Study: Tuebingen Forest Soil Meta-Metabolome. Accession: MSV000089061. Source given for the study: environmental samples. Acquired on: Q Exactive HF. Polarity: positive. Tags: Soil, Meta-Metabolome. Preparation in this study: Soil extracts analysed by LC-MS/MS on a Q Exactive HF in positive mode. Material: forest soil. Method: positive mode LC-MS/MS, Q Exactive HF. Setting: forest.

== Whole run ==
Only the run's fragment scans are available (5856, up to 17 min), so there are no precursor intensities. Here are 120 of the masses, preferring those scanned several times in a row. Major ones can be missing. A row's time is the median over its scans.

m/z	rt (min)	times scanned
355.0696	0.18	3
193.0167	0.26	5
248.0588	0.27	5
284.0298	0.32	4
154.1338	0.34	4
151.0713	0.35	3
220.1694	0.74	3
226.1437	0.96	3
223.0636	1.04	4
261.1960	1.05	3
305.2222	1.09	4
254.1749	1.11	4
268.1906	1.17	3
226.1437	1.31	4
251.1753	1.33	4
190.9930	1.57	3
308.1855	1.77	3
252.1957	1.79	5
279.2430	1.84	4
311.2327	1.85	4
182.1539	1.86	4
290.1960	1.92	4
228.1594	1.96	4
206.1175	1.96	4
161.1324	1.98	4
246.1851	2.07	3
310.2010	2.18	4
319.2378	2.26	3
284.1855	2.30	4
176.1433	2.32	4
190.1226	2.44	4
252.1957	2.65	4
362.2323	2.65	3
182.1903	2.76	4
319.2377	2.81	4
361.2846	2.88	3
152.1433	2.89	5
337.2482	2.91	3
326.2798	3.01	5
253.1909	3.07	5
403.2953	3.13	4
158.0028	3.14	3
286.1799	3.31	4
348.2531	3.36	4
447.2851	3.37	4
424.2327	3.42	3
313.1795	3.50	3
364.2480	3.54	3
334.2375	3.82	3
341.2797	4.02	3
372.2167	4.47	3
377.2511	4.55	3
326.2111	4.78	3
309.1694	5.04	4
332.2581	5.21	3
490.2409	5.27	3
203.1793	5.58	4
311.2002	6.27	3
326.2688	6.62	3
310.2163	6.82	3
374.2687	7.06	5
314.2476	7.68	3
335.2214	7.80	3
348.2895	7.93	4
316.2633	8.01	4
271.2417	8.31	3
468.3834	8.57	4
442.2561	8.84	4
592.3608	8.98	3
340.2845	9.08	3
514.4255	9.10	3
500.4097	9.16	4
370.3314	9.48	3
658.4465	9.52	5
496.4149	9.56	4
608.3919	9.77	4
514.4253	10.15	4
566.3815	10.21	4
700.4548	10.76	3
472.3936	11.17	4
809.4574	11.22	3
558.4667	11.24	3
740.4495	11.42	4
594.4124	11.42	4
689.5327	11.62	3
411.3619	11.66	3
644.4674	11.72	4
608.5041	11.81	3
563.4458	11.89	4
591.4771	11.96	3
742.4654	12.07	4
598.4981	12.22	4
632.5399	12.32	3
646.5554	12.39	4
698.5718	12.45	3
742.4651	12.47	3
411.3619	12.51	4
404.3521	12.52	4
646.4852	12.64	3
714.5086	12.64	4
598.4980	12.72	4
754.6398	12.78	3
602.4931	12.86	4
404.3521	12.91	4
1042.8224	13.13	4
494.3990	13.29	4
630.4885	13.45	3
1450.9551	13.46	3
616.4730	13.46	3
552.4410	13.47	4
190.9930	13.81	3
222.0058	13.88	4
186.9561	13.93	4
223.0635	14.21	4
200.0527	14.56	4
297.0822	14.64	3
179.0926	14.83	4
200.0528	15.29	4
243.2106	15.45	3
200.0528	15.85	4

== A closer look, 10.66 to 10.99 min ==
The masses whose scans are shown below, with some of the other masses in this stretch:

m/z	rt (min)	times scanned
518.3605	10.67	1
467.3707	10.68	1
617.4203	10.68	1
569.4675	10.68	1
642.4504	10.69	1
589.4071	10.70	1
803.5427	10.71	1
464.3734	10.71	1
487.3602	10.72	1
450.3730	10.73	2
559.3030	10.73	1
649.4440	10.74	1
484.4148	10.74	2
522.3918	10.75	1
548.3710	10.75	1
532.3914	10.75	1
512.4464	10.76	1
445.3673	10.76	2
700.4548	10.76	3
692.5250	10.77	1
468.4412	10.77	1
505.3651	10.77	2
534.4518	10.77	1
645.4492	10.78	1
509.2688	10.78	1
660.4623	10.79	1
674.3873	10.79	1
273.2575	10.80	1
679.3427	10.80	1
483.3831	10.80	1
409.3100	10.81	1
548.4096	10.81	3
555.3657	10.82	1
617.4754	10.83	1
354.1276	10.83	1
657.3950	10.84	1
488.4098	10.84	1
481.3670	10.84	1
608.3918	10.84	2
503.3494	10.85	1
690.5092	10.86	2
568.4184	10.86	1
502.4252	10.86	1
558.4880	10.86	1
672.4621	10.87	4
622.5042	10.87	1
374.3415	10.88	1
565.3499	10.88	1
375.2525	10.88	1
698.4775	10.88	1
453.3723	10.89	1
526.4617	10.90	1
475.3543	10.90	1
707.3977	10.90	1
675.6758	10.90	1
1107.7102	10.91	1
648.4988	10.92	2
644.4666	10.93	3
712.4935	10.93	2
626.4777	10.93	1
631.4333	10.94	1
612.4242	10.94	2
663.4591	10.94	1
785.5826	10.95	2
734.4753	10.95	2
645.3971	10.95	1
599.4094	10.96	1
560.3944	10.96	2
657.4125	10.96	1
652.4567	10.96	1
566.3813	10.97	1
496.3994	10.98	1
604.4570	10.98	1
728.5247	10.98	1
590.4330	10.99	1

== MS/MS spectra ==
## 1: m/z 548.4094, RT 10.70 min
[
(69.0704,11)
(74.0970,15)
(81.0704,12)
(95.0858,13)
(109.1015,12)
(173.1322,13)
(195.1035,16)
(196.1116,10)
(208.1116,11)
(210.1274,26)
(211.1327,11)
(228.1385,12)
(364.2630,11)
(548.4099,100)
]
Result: By mass alone: 109.1015 C8H13+, 95.0858 C7H11+, 81.0704 C6H9+, 74.0970 C4H12N+.

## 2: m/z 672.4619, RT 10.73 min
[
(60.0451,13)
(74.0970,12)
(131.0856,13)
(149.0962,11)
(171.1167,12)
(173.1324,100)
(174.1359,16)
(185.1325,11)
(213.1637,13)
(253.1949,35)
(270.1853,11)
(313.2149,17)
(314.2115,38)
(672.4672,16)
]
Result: Tentative formulas, best first: C35H66N3O7S+ 0.10. By mass alone: 149.0962 C10H13O+.

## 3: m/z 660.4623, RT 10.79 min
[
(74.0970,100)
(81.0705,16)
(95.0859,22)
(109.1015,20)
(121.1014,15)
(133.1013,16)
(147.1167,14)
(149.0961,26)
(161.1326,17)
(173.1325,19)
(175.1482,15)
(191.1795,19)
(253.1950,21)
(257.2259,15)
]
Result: By mass alone: 149.0961 C10H13O+, 109.1015 C8H13+, 95.0859 C7H11+.

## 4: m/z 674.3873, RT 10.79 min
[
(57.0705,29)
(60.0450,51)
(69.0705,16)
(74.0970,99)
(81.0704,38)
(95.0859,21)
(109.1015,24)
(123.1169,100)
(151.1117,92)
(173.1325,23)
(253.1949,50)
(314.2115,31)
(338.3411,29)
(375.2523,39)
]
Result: By mass alone: 151.1117 C10H15O+, 109.1015 C8H13+, 95.0859 C7H11+, 81.0704 C6H9+.

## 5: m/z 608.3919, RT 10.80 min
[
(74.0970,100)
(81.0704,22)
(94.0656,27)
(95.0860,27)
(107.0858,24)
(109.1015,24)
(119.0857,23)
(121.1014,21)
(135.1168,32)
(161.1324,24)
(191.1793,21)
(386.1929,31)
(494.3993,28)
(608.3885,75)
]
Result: By mass alone: 119.0857 C9H11+, 109.1015 C8H13+, 107.0858 C8H11+, 95.0860 C7H11+, 94.0656 C6H8N+, 81.0704 C6H9+.

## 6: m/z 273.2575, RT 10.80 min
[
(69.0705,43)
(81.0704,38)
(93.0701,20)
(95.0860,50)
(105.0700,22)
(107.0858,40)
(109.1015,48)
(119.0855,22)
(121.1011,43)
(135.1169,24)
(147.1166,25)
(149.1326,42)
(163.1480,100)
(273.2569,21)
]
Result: The ion is C20H33+.
Fragment ions: 69.0705 C5H9+ | 81.0704 C6H9+ (loss of C14H24) | 93.0701 C7H9+ (loss of C13H24) | 95.0860 C7H11+ (loss of C13H22) | 105.0700 C8H9+ (loss of C12H24) | 107.0858 C8H11+ (loss of C12H22) | 109.1015 C8H13+ (loss of C12H20) | 119.0855 C9H11+ (loss of C11H22) | 163.1480 C12H19+ (loss of C8H14) | 273.2569 precursor

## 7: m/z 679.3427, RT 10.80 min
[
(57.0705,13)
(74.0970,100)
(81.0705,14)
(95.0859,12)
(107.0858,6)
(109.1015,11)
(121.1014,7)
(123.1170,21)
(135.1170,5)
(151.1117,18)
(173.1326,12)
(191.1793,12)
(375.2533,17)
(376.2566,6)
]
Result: By mass alone: 151.1117 C10H15O+, 109.1015 C8H13+, 107.0858 C8H11+, 95.0859 C7H11+.

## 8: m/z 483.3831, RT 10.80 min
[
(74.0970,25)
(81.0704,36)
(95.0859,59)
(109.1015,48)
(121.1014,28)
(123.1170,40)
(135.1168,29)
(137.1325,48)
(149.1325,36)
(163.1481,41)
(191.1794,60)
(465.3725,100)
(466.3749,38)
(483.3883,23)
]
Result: Likely formula C32H50O3 ([M+H]+, ion C32H51O3+).
Candidates for C32H50O3 [M+H]+, with the chance of each: C=C(C)C1CCC2(C=CC(=O)O)CCC3(C)C(CCC4C5(C)CCC(O)C(C)(C)C5CCC43C)C12 0.10 | CCC(=O)C12CCC3(C)C(CCC4C5(C)CCC(O)C(C)(C)C5CCC43C)C1=C(C(C)C)C(=O)C2 0.04 | something else 0.86
Fragment ions: 81.0704 C6H9+ | 95.0859 C7H11+ | 109.1015 C8H13+ | 137.1325 C10H17+ | 163.1481 C12H19+ | 191.1794 C14H23+ | 465.3725 C32H49O2+ (loss of H2O) | 483.3883 precursor

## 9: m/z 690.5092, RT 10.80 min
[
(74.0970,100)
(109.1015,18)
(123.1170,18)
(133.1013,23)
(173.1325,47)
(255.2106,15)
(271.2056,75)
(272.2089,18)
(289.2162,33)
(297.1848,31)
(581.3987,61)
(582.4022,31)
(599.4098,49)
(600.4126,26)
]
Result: Best ion formula, uncertain: C44H68NO5+. This scan alone may not settle the call.
Fragment ions: 109.1015 C8H13+ | 255.2106 C19H27+ | 271.2056 C19H27O+ | 289.2162 C19H29O2+ | 297.1848 C20H25O2+

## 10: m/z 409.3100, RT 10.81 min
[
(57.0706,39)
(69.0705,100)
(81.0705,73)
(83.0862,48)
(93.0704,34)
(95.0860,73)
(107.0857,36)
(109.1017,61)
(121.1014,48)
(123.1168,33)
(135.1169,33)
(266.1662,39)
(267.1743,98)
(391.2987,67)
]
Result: The ion is C28H41O2+. Class: Steroids and steroid derivatives.
Fragment ions: 57.0706 C4H9+ | 69.0705 C5H9+ | 81.0705 C6H9+ | 83.0862 C6H11+ | 93.0704 C7H9+ | 95.0860 C7H11+ | 107.0857 C8H11+ | 109.1017 C8H13+ | 266.1662 C19H22O+• | 267.1743 C19H23O+ (loss of C9H18O)

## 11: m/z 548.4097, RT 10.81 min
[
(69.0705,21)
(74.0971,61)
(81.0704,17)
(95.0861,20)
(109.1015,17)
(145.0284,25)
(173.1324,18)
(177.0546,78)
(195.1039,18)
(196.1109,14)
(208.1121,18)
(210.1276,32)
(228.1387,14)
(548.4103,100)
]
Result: By mass alone: 109.1015 C8H13+, 95.0861 C7H11+, 81.0704 C6H9+.

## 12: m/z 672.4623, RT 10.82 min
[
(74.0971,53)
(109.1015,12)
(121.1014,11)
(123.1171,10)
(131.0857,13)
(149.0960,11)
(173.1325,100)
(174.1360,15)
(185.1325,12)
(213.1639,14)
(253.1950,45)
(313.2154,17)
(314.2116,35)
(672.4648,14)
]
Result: By mass alone: 149.0960 C10H13O+, 109.1015 C8H13+.

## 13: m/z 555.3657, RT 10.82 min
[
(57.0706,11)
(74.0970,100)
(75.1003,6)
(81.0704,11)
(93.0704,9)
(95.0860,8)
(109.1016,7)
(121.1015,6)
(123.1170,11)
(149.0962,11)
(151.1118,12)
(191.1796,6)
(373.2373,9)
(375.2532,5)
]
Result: By mass alone: 151.1118 C10H15O+, 149.0962 C10H13O+, 109.1016 C8H13+, 95.0860 C7H11+, 93.0704 C7H9+.

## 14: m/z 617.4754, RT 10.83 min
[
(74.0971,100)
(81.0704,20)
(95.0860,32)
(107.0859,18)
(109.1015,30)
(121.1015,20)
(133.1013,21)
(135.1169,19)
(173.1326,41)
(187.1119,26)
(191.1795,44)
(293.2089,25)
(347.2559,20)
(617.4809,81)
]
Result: By mass alone: 109.1015 C8H13+, 107.0859 C8H11+, 95.0860 C7H11+.

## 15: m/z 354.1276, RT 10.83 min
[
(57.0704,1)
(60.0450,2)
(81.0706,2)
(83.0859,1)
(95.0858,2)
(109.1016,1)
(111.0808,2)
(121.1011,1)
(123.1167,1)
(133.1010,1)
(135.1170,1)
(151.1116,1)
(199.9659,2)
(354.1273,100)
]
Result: By mass alone: 151.1116 C10H15O+, 111.0808 C7H11O+, 109.1016 C8H13+, 95.0858 C7H11+, 83.0859 C6H11+.

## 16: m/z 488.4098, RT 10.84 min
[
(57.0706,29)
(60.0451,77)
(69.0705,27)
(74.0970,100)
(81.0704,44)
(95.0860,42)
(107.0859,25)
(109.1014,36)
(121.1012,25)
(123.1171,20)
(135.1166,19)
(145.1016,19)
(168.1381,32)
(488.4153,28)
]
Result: The ion is C31H54NO3+.
Fragment ions: 57.0706 C4H9+ | 69.0705 C5H9+ | 81.0704 C6H9+ | 95.0860 C7H11+ | 107.0859 C8H11+ | 109.1014 C8H13+ | 168.1381 C10H18NO+ | 488.4153 precursor

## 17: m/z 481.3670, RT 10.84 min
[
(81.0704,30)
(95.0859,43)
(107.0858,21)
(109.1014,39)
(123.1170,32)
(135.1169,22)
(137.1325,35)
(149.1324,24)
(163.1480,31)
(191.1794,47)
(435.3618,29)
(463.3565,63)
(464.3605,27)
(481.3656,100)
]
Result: The ion is C32H49O3+. Class: Prenol lipids.
Fragment ions: 81.0704 C6H9+ | 95.0859 C7H11+ | 107.0858 C8H11+ | 109.1014 C8H13+ | 137.1325 C10H17+ | 163.1480 C12H19+ | 191.1794 C14H23+ | 435.3618 C31H47O+ (loss of CH2O2) | 463.3565 C32H47O2+ (loss of H2O) | 481.3656 precursor

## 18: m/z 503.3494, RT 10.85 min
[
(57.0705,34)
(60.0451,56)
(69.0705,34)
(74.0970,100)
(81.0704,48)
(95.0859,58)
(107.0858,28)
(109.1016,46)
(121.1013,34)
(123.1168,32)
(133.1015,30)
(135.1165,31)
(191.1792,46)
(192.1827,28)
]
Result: By mass alone: 109.1016 C8H13+, 107.0858 C8H11+, 95.0859 C7H11+, 81.0704 C6H9+, 74.0970 C4H12N+.

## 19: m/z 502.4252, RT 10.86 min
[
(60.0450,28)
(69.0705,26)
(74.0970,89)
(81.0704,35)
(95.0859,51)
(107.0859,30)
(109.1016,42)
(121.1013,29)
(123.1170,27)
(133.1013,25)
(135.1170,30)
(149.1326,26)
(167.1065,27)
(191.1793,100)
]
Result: The ion is C32H56NO3+.
Fragment ions: 69.0705 C5H9+ | 81.0704 C6H9+ | 95.0859 C7H11+ | 107.0859 C8H11+ | 109.1016 C8H13+ | 167.1065 C10H15O2+ | 191.1793 C14H23+

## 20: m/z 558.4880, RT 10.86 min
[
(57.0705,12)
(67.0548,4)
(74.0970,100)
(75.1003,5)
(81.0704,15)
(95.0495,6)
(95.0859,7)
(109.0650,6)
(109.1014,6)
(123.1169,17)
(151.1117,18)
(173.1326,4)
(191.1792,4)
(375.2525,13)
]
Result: Best ion formula, uncertain: C36H64NO3+.
Fragment ions: 57.0705 C4H9+ | 67.0548 C5H7+ | 74.0970 C4H12N+ | 81.0704 C6H9+ | 95.0495 C6H7O+ | 95.0859 C7H11+ | 109.0650 C7H9O+ | 109.1014 C8H13+ | 151.1117 C10H15O+ | 191.1792 C14H23+

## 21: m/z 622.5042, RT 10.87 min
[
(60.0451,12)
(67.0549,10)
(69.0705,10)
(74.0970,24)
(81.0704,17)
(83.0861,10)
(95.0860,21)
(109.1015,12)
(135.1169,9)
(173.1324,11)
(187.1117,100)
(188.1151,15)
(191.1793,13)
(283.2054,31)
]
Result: Tentative formulas, best first: C37H68NO6+ 0.58. Under C37H68NO6+: assigned product ions: 283.2054 C20H27O+, 191.1793 C14H23+, 187.1117 C13H15O+, 109.1015 C8H13+, 95.0860 C7H11+, 83.0861 C6H11+, 81.0704 C6H9+, 69.0705 C5H9+, 67.0549 C5H7+.

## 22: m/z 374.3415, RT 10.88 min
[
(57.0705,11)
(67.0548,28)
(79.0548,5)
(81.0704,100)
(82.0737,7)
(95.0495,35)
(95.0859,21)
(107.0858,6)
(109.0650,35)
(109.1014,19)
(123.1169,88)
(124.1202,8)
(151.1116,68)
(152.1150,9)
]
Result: Best ion formula, uncertain: C25H44NO+.
Fragment ions: 57.0705 C4H9+ | 67.0548 C5H7+ | 79.0548 C6H7+ | 81.0704 C6H9+ | 95.0495 C6H7O+ | 95.0859 C7H11+ | 107.0858 C8H11+ | 109.0650 C7H9O+ | 109.1014 C8H13+ | 151.1116 C10H15O+

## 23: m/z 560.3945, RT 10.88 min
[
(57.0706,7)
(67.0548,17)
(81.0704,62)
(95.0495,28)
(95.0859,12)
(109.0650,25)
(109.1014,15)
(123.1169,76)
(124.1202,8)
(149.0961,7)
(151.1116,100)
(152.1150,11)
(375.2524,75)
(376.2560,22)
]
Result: Level 3: TG 30:6 | C33H50O6 | [M+NH4]+. Sum composition; the individual chains are not resolved.
Fragment ions: 57.0706 C4H9+ | 67.0548 C5H7+ | 81.0704 C6H9+ | 95.0495 C6H7O+ | 95.0859 C7H11+ | 109.0650 C7H9O+ | 109.1014 C8H13+ | 149.0961 C10H13O+ | 151.1116 C10H15O+ | 375.2524 C23H35O4+ (loss of C10H19NO2)

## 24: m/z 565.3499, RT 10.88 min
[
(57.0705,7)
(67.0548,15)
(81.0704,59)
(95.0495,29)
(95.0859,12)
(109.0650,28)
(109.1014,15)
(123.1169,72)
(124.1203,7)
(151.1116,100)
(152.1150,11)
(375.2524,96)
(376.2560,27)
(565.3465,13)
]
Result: Elutes with scan 23, and together they fit one molecule, C33H50O6, as [M+NH4]+ there and [M+Na]+ here. The ion is then C33H50NaO6+.
Fragment ions: 57.0705 C4H9+ | 67.0548 C5H7+ | 81.0704 C6H9+ | 95.0495 C6H7O+ | 95.0859 C7H11+ | 109.0650 C7H9O+ | 109.1014 C8H13+ | 151.1116 C10H15O+ | 375.2524 C23H35O4+ (loss of C10H15NaO2) | 565.3465 precursor

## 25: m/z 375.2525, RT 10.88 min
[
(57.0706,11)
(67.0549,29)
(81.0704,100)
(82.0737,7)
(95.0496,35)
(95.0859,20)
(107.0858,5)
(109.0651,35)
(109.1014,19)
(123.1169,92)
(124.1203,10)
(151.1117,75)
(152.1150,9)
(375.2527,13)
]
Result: The ion is C23H35O4+.
Fragment ions: 57.0706 C4H9+ | 67.0549 C5H7+ | 81.0704 C6H9+ | 95.0496 C6H7O+ | 95.0859 C7H11+ | 107.0858 C8H11+ | 109.0651 C7H9O+ | 109.1014 C8H13+ | 151.1117 C10H15O+ | 375.2527 precursor

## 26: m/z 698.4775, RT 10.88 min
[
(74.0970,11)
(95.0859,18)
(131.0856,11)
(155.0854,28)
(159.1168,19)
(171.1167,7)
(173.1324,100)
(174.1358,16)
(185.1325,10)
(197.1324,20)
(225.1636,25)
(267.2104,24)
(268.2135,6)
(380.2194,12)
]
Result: By mass alone: 155.0854 C12H11+, 95.0859 C7H11+.

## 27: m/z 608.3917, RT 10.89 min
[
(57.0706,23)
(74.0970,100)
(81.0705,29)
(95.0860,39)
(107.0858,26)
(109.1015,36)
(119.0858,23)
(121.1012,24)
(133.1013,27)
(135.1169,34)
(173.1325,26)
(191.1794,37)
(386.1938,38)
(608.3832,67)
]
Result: By mass alone: 119.0858 C9H11+, 109.1015 C8H13+, 107.0858 C8H11+, 95.0860 C7H11+.

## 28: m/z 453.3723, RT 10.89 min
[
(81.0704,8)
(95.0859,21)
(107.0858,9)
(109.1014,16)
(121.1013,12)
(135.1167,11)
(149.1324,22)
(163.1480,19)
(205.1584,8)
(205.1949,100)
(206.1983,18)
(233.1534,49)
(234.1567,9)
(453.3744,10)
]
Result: The ion is C31H49O2+. Another ion of the same compound would help confirm this.
Fragment ions: 81.0704 C6H9+ | 95.0859 C7H11+ | 107.0858 C8H11+ | 109.1014 C8H13+ | 163.1480 C12H19+ | 205.1584 C14H21O+ | 205.1949 C15H25+ | 233.1534 C15H21O2+ | 453.3744 precursor

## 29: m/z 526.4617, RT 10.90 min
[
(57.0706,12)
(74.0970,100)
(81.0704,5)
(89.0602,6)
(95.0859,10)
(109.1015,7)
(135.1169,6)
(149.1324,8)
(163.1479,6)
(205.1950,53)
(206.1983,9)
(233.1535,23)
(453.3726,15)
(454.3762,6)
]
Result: By mass alone: 163.1479 C12H19+, 109.1015 C8H13+, 95.0859 C7H11+, 89.0602 C4H9O2+.

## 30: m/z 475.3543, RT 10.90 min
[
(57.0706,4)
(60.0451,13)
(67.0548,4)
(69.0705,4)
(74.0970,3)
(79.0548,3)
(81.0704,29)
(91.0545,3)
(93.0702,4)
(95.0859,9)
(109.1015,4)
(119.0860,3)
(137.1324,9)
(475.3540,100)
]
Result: By mass alone: 137.1324 C10H17+, 119.0860 C9H11+, 109.1015 C8H13+, 95.0859 C7H11+, 93.0702 C7H9+, 91.0545 C7H7+, 81.0704 C6H9+, 79.0548 C6H7+, 74.0970 C4H12N+.

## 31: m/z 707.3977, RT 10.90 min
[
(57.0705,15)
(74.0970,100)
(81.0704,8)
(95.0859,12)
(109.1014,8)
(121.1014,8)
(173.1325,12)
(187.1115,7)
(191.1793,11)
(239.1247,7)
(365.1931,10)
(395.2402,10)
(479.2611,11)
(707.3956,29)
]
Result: By mass alone: 109.1014 C8H13+, 95.0859 C7H11+, 81.0704 C6H9+.

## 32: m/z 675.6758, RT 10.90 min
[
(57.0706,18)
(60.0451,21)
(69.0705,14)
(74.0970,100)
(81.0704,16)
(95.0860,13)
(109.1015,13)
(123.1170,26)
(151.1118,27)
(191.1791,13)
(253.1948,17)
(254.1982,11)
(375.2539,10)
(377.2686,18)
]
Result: Likely formula C22H43NO ([2M+H]+, ion C44H87N2O2+). Another ion of the same compound would help confirm this.
Fragment ions: 57.0706 C4H9+ | 60.0451 C2H6NO+ | 69.0705 C5H9+ | 74.0970 C4H12N+ | 81.0704 C6H9+ | 95.0860 C7H11+ | 109.1015 C8H13+ | 151.1118 C10H15O+ | 191.1791 C14H23+ | 253.1948 C19H25+

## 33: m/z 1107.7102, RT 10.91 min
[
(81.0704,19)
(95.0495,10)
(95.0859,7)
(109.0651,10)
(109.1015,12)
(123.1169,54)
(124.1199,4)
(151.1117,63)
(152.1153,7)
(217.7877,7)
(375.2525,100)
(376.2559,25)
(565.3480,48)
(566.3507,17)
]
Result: Elutes with scan 23, and the two masses fit one molecule, C33H50O6, as [M+NH4]+ there and [2M+Na]+ here. Without that clue: By mass alone: 151.1117 C10H15O+, 109.1015 C8H13+, 109.0651 C7H9O+, 95.0859 C7H11+, 95.0495 C6H7O+, 81.0704 C6H9+.

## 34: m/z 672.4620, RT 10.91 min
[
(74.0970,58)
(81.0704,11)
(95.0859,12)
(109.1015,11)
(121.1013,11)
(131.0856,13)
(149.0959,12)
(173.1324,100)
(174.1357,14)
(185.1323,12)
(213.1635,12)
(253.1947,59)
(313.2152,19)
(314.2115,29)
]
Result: Tentative formulas, best first: C43H62NO5+ 0.57. Under C43H62NO5+: fragment formulas: 314.2115 C20H28NO2+, 253.1947 C19H25+, 213.1635 C16H21+, 149.0959 C10H13O+, 109.1015 C8H13+, 95.0859 C7H11+, 81.0704 C6H9+, 74.0970 C4H12N+.

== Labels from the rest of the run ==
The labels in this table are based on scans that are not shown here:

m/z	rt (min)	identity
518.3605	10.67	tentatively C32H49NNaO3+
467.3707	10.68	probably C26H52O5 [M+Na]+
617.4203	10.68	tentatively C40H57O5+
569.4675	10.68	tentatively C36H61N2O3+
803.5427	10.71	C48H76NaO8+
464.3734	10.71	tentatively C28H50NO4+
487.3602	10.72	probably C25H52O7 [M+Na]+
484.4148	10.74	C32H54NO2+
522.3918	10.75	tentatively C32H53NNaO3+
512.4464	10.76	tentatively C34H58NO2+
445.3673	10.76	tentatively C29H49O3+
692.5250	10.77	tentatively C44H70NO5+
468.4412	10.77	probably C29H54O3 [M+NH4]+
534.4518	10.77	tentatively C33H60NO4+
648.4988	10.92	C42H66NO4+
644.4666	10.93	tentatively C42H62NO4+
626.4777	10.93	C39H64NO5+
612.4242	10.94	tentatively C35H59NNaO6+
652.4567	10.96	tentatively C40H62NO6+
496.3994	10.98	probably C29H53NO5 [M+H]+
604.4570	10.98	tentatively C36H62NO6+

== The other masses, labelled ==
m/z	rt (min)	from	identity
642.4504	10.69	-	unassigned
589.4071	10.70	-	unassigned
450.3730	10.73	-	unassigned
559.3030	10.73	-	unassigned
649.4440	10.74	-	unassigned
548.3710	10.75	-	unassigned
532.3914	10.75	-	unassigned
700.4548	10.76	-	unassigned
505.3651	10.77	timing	probably [M+Na]+ of the molecule that gives 483.3831 (C32H50O3)
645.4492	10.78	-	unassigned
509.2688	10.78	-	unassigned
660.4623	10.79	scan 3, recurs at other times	unassigned (perhaps background, or a peak's tail)
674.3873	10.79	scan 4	unassigned
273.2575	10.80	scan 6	C20H33+
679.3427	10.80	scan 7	unassigned
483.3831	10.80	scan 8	probably C32H50O3 [M+H]+
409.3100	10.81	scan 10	C28H41O2+
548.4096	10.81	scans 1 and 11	unassigned
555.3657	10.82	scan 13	unassigned
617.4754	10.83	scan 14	unassigned
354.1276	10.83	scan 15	unassigned
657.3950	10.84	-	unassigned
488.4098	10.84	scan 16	C31H54NO3+
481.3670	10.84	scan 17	C32H49O3+
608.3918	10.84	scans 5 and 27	unassigned
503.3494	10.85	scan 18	unassigned
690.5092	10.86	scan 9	tentatively C44H68NO5+
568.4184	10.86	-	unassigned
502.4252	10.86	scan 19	C32H56NO3+
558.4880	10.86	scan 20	tentatively C36H64NO3+
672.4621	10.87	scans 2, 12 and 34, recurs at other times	unassigned (perhaps background, or a peak's tail)
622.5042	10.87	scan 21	unassigned
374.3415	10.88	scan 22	tentatively C25H44NO+
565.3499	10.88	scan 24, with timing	probably [M+Na]+ of the molecule that gives 560.3944 (TG 30:6)
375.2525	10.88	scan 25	C23H35O4+
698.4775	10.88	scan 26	unassigned
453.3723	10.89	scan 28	probably C31H49O2+
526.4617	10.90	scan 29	unassigned
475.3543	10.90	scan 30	unassigned
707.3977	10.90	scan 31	unassigned
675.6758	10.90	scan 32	probably C22H43NO [2M+H]+
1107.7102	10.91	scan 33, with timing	probably [2M+Na]+ of the molecule that gives 560.3944 (TG 30:6)
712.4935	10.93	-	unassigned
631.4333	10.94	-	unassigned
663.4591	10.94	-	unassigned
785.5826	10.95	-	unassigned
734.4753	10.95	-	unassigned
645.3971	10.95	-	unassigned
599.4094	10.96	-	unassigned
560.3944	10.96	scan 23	TG 30:6, C33H50O6 [M+NH4]+
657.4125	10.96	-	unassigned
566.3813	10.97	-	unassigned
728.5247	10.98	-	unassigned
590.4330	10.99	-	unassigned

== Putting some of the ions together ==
- At 10.80 min, 2 masses probably come from one molecule, C32H50O3: 483.3831 [M+H]+ and 505.3651 [M+Na]+.
- At 10.96 min, 3 masses probably come from one molecule, TG 30:6 (C33H50O6): 560.3944 [M+NH4]+, 565.3499 [M+Na]+ and 1107.7102 [2M+Na]+.